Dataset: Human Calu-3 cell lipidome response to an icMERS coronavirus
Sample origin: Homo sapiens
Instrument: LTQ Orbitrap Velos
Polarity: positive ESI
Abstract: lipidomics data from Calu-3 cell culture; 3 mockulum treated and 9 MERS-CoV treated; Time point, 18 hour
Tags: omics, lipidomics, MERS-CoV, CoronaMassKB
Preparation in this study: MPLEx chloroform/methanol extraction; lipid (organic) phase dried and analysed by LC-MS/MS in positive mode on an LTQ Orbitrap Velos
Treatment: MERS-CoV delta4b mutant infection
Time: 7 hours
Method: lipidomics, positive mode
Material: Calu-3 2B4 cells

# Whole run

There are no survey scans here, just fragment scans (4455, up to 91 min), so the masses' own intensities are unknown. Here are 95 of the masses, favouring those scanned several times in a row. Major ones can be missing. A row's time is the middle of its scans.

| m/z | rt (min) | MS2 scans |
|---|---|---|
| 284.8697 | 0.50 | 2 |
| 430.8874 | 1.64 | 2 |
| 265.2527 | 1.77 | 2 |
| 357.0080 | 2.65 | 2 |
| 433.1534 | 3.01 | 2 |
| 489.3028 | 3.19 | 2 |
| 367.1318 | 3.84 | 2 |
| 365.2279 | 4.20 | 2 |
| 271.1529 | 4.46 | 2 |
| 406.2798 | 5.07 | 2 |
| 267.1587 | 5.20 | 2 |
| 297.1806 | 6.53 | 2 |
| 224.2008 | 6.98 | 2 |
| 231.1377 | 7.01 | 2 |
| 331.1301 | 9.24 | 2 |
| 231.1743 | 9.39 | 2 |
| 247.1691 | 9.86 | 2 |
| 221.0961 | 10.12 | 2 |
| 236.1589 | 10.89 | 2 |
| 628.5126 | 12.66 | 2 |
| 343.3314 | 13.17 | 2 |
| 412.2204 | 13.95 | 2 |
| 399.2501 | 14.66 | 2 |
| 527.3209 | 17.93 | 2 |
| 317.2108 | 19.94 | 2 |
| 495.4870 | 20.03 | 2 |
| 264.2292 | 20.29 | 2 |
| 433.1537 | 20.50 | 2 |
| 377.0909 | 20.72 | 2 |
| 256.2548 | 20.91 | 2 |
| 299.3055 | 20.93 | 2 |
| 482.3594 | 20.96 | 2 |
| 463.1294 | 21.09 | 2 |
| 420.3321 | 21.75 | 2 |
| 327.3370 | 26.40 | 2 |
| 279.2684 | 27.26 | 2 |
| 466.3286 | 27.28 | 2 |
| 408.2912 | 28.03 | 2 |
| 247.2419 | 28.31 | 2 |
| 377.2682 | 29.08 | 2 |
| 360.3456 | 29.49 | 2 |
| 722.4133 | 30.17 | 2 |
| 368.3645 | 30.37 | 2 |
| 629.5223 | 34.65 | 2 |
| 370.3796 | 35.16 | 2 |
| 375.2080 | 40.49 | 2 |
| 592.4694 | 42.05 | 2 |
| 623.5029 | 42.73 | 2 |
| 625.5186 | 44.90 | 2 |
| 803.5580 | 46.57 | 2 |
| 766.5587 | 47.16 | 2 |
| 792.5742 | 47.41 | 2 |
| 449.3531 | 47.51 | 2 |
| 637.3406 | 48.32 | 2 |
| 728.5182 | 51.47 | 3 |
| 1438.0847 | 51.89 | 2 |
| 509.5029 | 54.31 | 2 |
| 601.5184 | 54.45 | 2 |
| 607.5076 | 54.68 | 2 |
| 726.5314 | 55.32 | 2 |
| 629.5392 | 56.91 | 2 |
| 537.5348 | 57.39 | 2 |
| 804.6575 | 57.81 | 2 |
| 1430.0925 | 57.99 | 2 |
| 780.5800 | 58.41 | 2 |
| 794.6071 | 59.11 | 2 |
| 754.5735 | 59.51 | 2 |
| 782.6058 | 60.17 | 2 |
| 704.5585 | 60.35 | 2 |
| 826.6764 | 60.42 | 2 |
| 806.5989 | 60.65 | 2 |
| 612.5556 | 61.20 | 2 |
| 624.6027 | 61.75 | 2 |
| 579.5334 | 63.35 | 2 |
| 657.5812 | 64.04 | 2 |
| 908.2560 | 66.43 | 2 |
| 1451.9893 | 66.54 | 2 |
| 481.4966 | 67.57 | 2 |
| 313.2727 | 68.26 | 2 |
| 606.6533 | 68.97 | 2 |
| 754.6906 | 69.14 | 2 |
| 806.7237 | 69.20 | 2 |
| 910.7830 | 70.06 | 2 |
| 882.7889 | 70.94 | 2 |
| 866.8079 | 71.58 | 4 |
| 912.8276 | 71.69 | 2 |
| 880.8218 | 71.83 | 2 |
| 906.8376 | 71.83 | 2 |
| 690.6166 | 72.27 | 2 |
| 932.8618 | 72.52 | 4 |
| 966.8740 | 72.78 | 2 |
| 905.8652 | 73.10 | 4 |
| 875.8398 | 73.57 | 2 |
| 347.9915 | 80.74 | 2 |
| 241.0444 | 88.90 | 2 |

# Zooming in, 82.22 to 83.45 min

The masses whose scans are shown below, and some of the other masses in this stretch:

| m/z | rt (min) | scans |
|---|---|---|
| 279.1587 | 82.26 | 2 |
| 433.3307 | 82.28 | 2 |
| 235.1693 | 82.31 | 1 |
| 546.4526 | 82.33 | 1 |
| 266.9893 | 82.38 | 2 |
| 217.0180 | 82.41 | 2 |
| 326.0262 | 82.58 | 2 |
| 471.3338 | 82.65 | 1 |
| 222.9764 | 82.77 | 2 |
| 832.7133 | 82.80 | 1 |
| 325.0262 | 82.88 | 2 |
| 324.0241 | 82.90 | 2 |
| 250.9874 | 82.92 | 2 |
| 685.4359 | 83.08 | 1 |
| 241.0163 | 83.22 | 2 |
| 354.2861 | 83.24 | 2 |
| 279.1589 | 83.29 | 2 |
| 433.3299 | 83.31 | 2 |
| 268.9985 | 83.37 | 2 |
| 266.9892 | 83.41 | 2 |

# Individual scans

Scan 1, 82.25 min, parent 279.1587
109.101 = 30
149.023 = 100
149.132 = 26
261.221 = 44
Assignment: Likely formula C16H22O4 ([M+H]+, ion C16H23O4+). Likely class: Benzene and substituted derivatives.
Assigned peaks: 109.101: C8H13+; 149.023: C8H5O3+; 149.132: C11H17+

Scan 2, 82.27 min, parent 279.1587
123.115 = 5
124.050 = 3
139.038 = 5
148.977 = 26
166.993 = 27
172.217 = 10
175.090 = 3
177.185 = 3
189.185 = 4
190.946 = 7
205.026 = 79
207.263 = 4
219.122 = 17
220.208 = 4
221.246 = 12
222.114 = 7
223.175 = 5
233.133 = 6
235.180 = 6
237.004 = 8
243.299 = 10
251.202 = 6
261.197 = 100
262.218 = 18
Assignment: The ion is C16H23O4+. A better scan would help confirm this. Some main peaks are unassigned, so the spectrum may be mixed.

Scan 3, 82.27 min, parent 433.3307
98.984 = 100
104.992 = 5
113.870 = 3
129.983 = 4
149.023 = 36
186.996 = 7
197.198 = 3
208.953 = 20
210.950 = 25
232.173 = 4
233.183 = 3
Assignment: Ion formula probably C27H45O4+. A better scan would help confirm this. Some main peaks are unassigned, so the spectrum may be mixed.

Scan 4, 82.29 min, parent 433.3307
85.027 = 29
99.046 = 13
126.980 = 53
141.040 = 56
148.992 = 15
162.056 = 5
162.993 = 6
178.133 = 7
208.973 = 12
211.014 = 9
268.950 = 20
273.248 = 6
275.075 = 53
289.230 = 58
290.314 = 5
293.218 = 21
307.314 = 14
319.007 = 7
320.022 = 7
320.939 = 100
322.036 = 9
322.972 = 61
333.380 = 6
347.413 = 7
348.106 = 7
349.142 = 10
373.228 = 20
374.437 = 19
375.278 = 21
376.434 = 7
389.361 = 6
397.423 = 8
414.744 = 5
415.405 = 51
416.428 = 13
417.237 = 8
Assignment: Ion formula probably C27H45O4+. A better scan would help confirm this. Some main peaks are unassigned, so the spectrum may be mixed.

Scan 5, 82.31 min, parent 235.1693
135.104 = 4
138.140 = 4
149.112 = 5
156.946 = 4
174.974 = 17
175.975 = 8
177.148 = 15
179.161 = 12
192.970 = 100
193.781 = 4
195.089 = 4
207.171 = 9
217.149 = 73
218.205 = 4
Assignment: Ion formula probably C15H23O2+. A better scan would help confirm this. Some main peaks are unassigned, so the spectrum may be mixed.

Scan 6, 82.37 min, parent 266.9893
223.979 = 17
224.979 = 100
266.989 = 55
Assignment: Reads as inorganic or metal-containing ion.

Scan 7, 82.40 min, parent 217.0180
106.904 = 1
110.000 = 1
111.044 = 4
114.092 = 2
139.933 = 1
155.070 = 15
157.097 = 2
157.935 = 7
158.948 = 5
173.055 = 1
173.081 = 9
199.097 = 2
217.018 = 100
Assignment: Low-mass fragments fit 111.044 C6H7O2+. Formula: undetermined. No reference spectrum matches.

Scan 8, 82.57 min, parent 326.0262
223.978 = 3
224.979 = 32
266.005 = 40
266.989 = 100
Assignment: Mass differences fit C2H4O2 to 266.005. Candidate ion formulas, none certain: C14H7F3NO5+ 0.33. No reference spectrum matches.

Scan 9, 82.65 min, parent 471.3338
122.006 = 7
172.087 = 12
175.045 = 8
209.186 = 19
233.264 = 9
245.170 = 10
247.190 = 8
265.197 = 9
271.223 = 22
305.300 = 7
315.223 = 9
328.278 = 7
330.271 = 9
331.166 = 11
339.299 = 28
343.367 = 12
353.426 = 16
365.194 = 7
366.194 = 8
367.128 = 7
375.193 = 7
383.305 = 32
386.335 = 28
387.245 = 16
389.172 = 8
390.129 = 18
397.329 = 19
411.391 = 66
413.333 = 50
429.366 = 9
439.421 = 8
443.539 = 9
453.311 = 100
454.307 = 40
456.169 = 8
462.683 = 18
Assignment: Mass differences fit NH3 to 454.307. Low-mass fragments fit 172.087 C10H10N3+. Formula: undetermined. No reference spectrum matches.

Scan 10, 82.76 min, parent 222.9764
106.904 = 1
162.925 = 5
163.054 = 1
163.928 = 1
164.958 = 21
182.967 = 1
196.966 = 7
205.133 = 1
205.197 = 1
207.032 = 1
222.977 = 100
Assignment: Reads as inorganic or metal-containing ion.

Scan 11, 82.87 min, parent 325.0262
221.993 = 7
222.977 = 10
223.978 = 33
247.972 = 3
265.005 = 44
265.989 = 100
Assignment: Reads as metal adduct ion.

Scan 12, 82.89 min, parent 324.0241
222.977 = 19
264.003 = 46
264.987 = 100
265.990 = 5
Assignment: Mass differences fit C2H4O2 to 264.003. Candidate ion formulas, none certain: C11H12NNaO7P+ 0.25. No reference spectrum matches.

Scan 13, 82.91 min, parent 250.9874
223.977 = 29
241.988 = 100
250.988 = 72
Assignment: Reads as inorganic or metal-containing ion.

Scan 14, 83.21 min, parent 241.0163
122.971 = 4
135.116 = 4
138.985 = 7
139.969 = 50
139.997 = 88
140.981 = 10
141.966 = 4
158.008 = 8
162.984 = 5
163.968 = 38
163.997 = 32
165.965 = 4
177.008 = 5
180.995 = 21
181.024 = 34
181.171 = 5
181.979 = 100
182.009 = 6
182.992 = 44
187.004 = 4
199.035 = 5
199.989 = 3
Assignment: Likely calcium adduct ion: CaC4H13N2O5S+.

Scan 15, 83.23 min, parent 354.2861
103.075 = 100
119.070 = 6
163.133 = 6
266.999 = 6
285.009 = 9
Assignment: Ion formula probably C17H40NO6+. Likely class: Organooxygen compounds.
Ranked candidates for C17H36O6 [M+NH4]+: CCCCOCCOCCOCOCCOCCOCCCC 0.47; not listed 0.53
Assigned peaks: 103.075: C5H11O2+; 119.070: C5H11O3+; 163.133: C8H19O3+

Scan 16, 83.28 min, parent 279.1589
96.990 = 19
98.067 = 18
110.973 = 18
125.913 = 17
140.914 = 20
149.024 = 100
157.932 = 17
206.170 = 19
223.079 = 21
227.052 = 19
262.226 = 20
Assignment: Likely formula C16H22O4 ([M+H]+, ion C16H23O4+).

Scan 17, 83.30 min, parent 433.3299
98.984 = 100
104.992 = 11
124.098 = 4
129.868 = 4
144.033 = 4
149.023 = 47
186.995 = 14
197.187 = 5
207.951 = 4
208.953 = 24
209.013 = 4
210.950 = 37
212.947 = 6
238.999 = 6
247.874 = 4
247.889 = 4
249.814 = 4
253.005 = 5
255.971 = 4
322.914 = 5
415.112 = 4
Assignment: Ion formula probably C27H45O4+. A better scan would help confirm this. Some main peaks are unassigned, so the spectrum may be mixed.

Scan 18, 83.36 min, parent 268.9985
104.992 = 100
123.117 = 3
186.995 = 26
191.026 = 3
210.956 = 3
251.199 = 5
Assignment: Likely salt cluster ion: C6H9O6Na4+.

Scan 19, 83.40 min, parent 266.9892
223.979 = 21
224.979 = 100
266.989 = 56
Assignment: Reads as inorganic or metal-containing ion.

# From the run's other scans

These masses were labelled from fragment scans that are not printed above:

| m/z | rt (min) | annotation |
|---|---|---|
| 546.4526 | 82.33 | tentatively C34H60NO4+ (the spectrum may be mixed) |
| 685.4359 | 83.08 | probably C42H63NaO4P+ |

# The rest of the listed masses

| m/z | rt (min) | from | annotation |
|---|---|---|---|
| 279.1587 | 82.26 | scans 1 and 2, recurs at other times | probably C16H22O4 [M+H]+ (perhaps background, or a peak's tail) |
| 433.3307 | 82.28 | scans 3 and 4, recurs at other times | tentatively C27H45O4+ (the spectrum may be mixed) (perhaps background, or a peak's tail) |
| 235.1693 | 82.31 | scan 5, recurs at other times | tentatively C15H23O2+ (the spectrum may be mixed) (perhaps background, or a peak's tail) |
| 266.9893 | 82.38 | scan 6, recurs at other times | probably an inorganic or metal-containing ion (perhaps background, or a peak's tail) |
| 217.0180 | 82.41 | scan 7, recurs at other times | unlabelled (perhaps background, or a peak's tail) |
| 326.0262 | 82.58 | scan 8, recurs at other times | unlabelled (perhaps background, or a peak's tail) |
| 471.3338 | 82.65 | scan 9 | unlabelled |
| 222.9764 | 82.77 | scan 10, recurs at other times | probably an inorganic or metal-containing ion (perhaps background, or a peak's tail) |
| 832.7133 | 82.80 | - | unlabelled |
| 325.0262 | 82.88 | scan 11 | probably a metal adduct ion |
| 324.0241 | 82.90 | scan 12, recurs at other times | unlabelled (perhaps background, or a peak's tail) |
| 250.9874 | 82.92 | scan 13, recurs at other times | probably an inorganic or metal-containing ion (perhaps background, or a peak's tail) |
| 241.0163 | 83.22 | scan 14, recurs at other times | probably a calcium adduct ion (perhaps background, or a peak's tail) |
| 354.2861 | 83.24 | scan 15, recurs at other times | tentatively C17H40NO6+ (perhaps background, or a peak's tail) |
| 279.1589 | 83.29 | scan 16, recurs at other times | probably C16H22O4 [M+H]+ (perhaps background, or a peak's tail) |
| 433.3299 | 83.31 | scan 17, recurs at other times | tentatively C27H45O4+ (the spectrum may be mixed) (perhaps background, or a peak's tail) |
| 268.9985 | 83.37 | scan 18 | probably a salt cluster ion |
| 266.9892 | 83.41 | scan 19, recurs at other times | probably an inorganic or metal-containing ion (perhaps background, or a peak's tail) |